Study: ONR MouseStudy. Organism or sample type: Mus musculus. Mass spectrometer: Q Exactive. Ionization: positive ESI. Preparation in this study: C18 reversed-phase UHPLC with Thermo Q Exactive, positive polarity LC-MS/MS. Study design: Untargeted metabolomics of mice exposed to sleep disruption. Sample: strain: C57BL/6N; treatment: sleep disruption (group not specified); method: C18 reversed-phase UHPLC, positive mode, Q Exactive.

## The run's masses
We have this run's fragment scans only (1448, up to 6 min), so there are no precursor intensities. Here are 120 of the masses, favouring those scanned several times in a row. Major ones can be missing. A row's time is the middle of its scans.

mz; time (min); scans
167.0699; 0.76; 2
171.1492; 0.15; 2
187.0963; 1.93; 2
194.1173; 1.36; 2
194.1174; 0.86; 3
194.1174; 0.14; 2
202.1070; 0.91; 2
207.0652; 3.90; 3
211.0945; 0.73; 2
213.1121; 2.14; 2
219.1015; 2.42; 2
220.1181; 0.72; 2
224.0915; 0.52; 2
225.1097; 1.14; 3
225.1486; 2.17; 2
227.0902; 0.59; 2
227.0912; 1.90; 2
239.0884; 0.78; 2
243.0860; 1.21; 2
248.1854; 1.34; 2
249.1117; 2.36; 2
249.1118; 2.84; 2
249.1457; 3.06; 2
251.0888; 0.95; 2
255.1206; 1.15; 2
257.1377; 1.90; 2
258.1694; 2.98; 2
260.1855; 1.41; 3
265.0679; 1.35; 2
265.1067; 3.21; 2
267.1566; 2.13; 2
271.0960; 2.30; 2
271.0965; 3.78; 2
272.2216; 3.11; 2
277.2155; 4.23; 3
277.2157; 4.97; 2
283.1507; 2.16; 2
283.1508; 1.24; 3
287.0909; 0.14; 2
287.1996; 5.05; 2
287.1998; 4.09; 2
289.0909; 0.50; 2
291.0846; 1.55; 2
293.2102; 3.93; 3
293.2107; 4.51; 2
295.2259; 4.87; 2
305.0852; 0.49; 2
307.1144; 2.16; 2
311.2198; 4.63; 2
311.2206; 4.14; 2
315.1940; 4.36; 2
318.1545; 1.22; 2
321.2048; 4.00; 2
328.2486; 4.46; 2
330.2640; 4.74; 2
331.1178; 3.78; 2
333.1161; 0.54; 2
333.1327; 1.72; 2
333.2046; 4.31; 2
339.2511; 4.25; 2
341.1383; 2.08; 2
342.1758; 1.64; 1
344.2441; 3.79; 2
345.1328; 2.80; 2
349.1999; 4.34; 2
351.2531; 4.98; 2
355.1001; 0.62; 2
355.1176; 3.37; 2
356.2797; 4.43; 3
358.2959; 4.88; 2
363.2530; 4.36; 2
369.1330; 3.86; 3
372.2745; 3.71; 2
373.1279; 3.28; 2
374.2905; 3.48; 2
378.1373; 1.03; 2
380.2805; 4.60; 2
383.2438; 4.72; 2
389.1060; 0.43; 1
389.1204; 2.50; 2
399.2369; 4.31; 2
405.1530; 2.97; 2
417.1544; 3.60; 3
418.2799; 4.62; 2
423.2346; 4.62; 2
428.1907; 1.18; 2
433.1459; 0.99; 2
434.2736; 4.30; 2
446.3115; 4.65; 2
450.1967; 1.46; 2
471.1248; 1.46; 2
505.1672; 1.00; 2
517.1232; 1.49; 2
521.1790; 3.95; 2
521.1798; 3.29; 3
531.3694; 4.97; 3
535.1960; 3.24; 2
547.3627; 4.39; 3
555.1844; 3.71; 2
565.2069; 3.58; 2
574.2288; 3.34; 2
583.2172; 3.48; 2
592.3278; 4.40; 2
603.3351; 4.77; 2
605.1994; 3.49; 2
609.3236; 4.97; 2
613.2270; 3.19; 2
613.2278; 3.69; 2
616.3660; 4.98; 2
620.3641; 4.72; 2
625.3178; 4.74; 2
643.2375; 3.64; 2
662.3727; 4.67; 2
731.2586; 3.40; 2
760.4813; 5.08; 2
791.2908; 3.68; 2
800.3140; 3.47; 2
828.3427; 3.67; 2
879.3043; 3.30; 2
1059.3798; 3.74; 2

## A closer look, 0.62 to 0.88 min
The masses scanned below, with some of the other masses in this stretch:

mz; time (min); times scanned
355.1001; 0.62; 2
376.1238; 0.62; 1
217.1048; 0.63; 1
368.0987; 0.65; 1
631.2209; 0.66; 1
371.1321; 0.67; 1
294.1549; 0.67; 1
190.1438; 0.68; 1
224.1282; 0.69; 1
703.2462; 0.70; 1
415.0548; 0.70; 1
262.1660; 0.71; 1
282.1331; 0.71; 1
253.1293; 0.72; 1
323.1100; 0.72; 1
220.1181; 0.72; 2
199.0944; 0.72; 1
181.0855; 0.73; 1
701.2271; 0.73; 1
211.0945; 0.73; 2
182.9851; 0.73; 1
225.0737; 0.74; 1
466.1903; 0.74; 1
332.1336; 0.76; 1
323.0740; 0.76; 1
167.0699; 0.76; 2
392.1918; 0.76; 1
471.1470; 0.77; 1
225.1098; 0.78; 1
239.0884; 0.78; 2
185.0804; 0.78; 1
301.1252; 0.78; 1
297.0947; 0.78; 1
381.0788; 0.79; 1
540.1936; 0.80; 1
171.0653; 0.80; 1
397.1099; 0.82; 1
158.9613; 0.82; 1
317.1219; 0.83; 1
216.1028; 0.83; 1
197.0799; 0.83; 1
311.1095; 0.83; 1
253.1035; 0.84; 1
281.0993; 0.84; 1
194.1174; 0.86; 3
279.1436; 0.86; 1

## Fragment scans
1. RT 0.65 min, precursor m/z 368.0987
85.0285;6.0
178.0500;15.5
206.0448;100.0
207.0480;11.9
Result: Assigned ions: 206.0448 C10H8NO4+, 178.0500 C9H8NO3+. Likely formula C16H17NO9 ([M+H]+, ion C16H18NO9+). Estimated probability 0.99.
Structure candidates for C16H17NO9 [M+H]+, most likely first: Xanthurenate-8-O-glucoside, O=C(O)c1cc(O)c2cccc(OC3OC(CO)C(O)C(O)C3O)c2n1, p=0.19 | O=C(O)c1cc(OC2OC(CO)C(O)C(O)C2O)c2cccc(O)c2n1, p=0.03 | none of these, p=0.78

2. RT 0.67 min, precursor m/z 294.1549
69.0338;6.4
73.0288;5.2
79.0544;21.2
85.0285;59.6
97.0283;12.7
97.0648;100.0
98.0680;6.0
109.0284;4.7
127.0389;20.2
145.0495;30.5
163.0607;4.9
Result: Peaks explained: 145.0495 C6H9O4+, 97.0648 C6H9O+, 85.0285 C4H5O2+. Likely formula C12H20O7 ([M+NH4]+, ion C12H24NO7+). Estimated probability 0.98. Likely class: Organooxygen compounds.
Structure candidates for C12H20O7 [M+NH4]+, most likely first: O=C1CCC(OC2OC(CO)C(O)C(O)C2O)CC1, p=0.07 | OCC1OC(OC2CC=CCC2O)C(O)C(O)C1O (in silico), p=0.06 | none of these, p=0.87

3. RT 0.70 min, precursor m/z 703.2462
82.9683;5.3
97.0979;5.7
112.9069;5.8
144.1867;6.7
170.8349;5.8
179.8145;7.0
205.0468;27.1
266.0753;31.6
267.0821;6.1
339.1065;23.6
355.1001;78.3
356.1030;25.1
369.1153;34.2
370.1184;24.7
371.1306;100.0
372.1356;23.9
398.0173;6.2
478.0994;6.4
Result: Ranked ion formulas (unconfirmed): C35H40N2NaO12+ 0.17. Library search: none.

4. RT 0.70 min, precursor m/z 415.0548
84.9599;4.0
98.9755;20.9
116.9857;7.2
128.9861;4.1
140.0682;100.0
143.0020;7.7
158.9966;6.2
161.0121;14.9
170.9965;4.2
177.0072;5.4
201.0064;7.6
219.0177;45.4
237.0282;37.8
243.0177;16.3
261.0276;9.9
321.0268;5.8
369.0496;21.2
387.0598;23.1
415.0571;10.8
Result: Likely metal adduct ion. Estimated probability 0.66.

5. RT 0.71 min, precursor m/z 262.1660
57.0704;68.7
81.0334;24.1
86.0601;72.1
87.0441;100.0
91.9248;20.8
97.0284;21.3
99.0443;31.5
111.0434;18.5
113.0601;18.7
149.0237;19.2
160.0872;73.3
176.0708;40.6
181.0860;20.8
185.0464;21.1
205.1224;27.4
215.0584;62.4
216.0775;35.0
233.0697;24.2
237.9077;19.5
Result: By mass alone: 113.0601 C6H9O2+, 99.0443 C5H7O2+, 87.0441 C4H7O2+, 86.0601 C4H8NO+, 57.0704 C4H9+. No formula scored well. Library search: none.

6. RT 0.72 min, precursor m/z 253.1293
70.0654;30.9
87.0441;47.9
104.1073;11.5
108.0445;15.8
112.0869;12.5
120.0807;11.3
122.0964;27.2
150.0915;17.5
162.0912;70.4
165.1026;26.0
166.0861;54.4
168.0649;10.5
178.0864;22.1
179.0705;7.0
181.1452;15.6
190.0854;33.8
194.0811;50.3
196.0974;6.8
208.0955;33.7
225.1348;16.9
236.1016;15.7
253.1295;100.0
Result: Assigned product ions: 194.0811 C10H12NO3+, 166.0861 C9H12NO2+, 162.0912 C10H12NO+, 122.0964 C8H12N+, 87.0441 C4H7O2+, 70.0654 C4H8N+. Likely formula C11H16N4O3 ([M+H]+, ion C11H17N4O3+). Estimated probability 0.81. Likely class: Carboxylic acids and derivatives.

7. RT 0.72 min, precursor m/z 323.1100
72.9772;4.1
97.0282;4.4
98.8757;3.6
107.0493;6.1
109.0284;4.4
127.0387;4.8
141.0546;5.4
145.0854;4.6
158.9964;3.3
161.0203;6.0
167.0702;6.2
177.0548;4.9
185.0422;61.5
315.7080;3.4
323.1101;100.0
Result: Fragments: 185.0422 C6H10NaO5+, 167.0702 C9H11O3+, 161.0203 C7H6NaO3+, 107.0493 C7H7O+. Tentative composition C14H20NaO7+. Estimated probability 0.82.

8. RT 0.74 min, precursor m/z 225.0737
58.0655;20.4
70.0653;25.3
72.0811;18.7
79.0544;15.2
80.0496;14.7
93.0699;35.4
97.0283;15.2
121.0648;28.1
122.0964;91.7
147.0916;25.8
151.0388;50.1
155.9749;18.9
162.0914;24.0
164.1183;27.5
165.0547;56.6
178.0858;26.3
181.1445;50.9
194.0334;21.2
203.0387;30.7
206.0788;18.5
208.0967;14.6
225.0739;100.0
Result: By mass alone: 93.0699 C7H9+, 79.0544 C6H7+, 72.0811 C4H10N+, 70.0653 C4H8N+, 58.0655 C3H8N+. Commonly read as 70.0653 (proline immonium), though other structures fit. No formula scored well. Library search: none.

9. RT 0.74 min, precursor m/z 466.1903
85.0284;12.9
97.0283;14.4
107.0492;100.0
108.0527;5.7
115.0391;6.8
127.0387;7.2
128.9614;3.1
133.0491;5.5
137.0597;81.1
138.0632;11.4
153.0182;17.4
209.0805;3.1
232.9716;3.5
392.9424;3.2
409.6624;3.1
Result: Likely formula C19H28O12 ([M+NH4]+, ion C19H32NO12+). This ion alone may not settle the call. Estimated probability 0.85.

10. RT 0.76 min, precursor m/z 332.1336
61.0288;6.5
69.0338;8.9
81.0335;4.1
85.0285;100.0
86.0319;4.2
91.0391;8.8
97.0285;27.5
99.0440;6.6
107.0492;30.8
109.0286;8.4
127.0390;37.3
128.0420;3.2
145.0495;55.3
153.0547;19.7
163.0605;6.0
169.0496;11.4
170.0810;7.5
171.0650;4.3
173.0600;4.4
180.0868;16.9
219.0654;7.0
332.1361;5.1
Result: Peaks explained: 145.0495 C6H9O4+, 85.0285 C4H5O2+. Tentatively O=C(O)Cc1ccc(OC2OC(CO)C(O)C(O)C2O)cc1 or a related isomer (C14H18O8, [M+NH4]+). Estimated probability 0.50. Likely class: Organooxygen compounds.
Structure candidates for C14H18O8 [M+NH4]+, most likely first: O=C(O)Cc1ccc(OC2OC(CO)C(O)C(O)C2O)cc1, p=0.25 | O=C(Cc1ccc(O)cc1)OC1OC(CO)C(O)C(O)C1O (in silico), p=0.05 | 2-Hydroxyphenylacetic acid O-b-glucoside, O=C(O)Cc1ccccc1OC1OC(CO)C(O)C(O)C1O, p=0.04 | Mandelic acid O-Glucopyranoside, O=C(O)C(OC1OC(CO)C(O)C(O)C1O)c1ccccc1, p=0.04 | none of these, p=0.62

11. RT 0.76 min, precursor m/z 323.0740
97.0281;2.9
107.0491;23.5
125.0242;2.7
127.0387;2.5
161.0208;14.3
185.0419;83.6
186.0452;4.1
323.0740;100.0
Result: Peaks explained: 185.0419 C6H10NaO5+, 107.0491 C7H7O+. Likely formula C13H16O8 ([M+Na]+, ion C13H16NaO8+). Estimated probability 0.95.
Structure candidates for C13H16O8 [M+Na]+, most likely first: 1-(4-Hydroxybenzoyl)glucose, O=C(OC1OC(CO)C(O)C(O)C1O)c1ccc(O)cc1, p=0.04 | Benzoic acid + 1O, O-Hex, O=C(O)c1ccccc1OC1OC(CO)C(O)C(O)C1O, p=0.04 | glucosyl salicylate, O=C(OC1OC(CO)C(O)C(O)C1O)c1ccccc1O, p=0.03 | none of these, p=0.89

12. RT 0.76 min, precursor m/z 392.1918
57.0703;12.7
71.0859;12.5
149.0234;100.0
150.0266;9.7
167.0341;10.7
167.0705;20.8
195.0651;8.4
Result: By mass alone: 71.0859 C5H11+, 57.0703 C4H9+. No formula scored well. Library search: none.

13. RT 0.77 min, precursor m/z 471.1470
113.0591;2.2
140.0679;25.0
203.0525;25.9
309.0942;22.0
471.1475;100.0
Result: Appears at about the same time as scan 9, and together they fit one molecule, C19H28O12, as [M+NH4]+ there and [M+Na]+ here. The ion is then C19H28NaO12+.

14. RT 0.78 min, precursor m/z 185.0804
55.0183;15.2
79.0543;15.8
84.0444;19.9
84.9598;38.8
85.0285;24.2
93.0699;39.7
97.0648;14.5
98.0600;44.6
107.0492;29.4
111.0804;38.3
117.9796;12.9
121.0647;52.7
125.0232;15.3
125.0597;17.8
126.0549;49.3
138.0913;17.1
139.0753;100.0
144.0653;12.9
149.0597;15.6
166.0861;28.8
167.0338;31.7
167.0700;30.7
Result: Assigned ions: 167.0700 C9H11O3+, 139.0753 C8H11O2+, 121.0647 C8H9O+, 111.0804 C7H11O+, 107.0492 C7H7O+, 93.0699 C7H9+. The ion is C9H13O4+. Estimated probability 0.99.

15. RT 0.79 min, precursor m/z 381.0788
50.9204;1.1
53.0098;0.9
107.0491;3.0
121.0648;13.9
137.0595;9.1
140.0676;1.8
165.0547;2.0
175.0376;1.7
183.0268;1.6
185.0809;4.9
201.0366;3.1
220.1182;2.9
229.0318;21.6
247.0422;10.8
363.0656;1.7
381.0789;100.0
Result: Ranked ion formulas (unconfirmed): C15H18NaO10+ 0.63. The first would be C15H18O10 as [M+Na]+. If C15H18NaO10+: assigned product ions: 229.0318 C7H10NaO7+, 121.0648 C8H9O+. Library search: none.

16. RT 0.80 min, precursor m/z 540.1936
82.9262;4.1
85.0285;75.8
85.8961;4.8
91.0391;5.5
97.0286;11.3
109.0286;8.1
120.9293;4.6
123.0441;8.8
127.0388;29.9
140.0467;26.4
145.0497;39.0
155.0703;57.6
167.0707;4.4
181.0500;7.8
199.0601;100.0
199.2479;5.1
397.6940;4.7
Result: Peaks explained: 199.0601 C9H11O5+, 155.0703 C8H11O3+, 85.0285 C4H5O2+. Likely formula C21H30O15 ([M+NH4]+, ion C21H34NO15+). Estimated probability 0.98. Likely class: Tannins.

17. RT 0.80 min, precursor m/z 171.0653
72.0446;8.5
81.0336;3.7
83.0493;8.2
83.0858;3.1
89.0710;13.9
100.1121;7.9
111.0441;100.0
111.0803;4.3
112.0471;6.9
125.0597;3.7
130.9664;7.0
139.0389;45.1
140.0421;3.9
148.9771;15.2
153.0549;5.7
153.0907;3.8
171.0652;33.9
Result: Assigned product ions: 153.0549 C8H9O3+, 139.0389 C7H7O3+, 111.0441 C6H7O2+, 83.0493 C5H7O+. Likely formula C8H10O4 ([M+H]+, ion C8H11O4+). Estimated probability 0.96.

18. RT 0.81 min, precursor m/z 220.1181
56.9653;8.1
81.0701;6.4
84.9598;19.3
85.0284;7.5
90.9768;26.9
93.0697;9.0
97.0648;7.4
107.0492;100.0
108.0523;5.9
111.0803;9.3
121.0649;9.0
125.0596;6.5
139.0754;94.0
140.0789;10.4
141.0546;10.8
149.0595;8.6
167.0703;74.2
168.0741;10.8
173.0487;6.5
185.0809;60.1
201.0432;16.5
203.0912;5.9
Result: Fragments: 185.0809 C9H13O4+, 167.0703 C9H11O3+, 139.0754 C8H11O2+, 107.0492 C7H7O+. Likely formula C9H14O5 ([M+NH4]+, ion C9H18NO5+). Estimated probability 0.96.

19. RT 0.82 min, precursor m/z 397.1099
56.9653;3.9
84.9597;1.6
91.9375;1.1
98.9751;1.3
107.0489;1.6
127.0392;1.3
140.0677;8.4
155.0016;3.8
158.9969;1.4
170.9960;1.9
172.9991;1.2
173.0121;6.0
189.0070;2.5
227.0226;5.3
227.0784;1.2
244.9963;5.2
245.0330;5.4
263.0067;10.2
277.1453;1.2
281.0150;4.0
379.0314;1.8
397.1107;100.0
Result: By mass alone: 127.0392 C6H7O3+. No formula scored well. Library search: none.

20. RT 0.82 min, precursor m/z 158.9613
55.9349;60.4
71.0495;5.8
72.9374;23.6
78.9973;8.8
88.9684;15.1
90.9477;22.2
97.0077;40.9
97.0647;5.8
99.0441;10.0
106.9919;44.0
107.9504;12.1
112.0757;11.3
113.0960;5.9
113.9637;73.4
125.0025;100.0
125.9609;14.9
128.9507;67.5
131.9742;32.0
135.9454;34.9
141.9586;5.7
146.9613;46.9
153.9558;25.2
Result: Likely salt cluster ion. Estimated probability 0.80.

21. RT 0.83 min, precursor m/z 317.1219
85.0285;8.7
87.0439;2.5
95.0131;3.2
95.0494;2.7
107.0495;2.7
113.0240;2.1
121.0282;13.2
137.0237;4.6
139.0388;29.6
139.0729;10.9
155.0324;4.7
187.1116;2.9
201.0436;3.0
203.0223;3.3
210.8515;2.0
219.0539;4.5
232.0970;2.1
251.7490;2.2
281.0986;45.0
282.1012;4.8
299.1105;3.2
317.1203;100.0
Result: By mass alone: 107.0495 C7H7O+, 95.0494 C6H7O+, 95.0131 C5H3O2+, 87.0439 C4H7O2+, 85.0285 C4H5O2+. Ranked ion formulas (unconfirmed): C12H22NaO8+ 0.09. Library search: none.

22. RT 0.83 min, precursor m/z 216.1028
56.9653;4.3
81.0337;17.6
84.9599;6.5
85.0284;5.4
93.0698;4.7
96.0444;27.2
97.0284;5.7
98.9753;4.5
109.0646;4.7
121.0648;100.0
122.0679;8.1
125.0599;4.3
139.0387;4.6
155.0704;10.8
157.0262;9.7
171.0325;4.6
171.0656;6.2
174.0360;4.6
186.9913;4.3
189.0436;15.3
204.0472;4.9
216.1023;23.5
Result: Assigned ions: 121.0648 C8H9O+, 96.0444 C5H6NO+. Likely formula C13H13NO2 ([M+H]+, ion C13H14NO2+). Estimated probability 0.80.

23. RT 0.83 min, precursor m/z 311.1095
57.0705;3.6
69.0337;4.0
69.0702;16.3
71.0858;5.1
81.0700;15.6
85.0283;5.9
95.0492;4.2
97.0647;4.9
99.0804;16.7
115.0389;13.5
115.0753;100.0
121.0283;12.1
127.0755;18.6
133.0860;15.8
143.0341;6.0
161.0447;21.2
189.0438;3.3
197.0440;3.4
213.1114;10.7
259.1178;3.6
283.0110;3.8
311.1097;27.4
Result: By mass alone: 127.0755 C7H11O2+, 115.0389 C5H7O3+, 85.0283 C4H5O2+, 81.0700 C6H9+, 69.0702 C5H9+. No formula scored well. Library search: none.

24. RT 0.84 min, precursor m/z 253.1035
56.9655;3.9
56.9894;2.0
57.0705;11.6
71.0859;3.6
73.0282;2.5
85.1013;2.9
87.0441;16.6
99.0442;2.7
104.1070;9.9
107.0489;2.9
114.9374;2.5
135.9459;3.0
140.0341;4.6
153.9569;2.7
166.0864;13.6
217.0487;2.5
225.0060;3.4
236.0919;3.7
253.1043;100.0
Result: By mass alone: 99.0442 C5H7O2+, 87.0441 C4H7O2+, 85.1013 C6H13+, 71.0859 C5H11+, 57.0705 C4H9+. No formula scored well. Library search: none.

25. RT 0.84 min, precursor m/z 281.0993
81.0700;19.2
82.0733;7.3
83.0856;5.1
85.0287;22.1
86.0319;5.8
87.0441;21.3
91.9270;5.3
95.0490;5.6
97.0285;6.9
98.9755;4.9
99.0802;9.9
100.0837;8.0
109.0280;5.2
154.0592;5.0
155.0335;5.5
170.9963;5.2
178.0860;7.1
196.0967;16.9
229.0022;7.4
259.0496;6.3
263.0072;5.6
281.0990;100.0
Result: Fragments: 87.0441 C4H7O2+, 85.0287 C4H5O2+, 81.0700 C6H9+. Tentative composition C12H18NaO6+. Estimated probability 0.66.

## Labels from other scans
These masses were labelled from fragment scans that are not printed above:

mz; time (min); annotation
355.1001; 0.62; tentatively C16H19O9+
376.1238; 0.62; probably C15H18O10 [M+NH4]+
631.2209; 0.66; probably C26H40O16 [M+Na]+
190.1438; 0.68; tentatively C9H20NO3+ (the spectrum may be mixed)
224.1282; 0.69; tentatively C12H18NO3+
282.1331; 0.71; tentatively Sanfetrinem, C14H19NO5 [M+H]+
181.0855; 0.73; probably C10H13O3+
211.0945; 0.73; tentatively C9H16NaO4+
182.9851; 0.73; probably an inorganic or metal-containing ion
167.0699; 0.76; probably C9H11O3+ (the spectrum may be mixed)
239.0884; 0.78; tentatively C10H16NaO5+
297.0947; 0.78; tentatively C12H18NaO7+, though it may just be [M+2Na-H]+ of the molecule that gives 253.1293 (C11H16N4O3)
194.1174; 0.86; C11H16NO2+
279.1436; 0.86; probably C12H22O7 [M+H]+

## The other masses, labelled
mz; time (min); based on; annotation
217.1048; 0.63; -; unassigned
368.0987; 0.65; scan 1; probably C16H17NO9 [M+H]+
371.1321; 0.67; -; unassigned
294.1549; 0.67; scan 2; probably C12H20O7 [M+NH4]+
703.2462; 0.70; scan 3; unassigned
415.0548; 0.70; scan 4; probably a metal adduct ion
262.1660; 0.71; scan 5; unassigned
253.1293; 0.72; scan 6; probably C11H16N4O3 [M+H]+
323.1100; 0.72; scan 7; tentatively C14H20NaO7+
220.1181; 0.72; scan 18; probably C9H14O5 [M+NH4]+
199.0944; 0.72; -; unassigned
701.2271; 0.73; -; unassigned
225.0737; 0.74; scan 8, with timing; probably [M+Na]+ of the molecule that gives 220.1181 (C9H14O5)
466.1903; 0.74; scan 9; probably C19H28O12 [M+NH4]+
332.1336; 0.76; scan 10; tentatively O=C(O)Cc1ccc(OC2OC(CO)C(O)C(O)C2O)cc1 or an isomer, C14H18O8 [M+NH4]+
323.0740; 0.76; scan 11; probably C13H16O8 [M+Na]+
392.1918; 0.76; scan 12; unassigned
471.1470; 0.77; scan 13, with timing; probably [M+Na]+ of the molecule that gives 466.1903 (C19H28O12)
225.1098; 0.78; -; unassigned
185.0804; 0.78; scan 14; C9H13O4+
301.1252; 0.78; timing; probably [M+Na]+ of the molecule that gives 279.1436 (C12H22O7)
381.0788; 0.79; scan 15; unassigned
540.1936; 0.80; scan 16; probably C21H30O15 [M+NH4]+
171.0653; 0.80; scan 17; probably C8H10O4 [M+H]+
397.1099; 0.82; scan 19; unassigned
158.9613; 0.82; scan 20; probably a salt cluster ion
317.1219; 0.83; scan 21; unassigned
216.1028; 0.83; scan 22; probably C13H13NO2 [M+H]+
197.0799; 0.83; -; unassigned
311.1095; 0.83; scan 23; unassigned
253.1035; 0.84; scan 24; unassigned
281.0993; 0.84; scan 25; tentatively C12H18NaO6+

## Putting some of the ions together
- At 0.72 min, 2 masses probably come from one molecule, C9H14O5: 220.1181 [M+NH4]+ and 225.0737 [M+Na]+.
- At 0.74 min, 2 masses probably come from one molecule, C19H28O12: 466.1903 [M+NH4]+ and 471.1470 [M+Na]+.
- At 0.86 min, 2 masses probably come from one molecule, C12H22O7: 279.1436 [M+H]+ and 301.1252 [M+Na]+.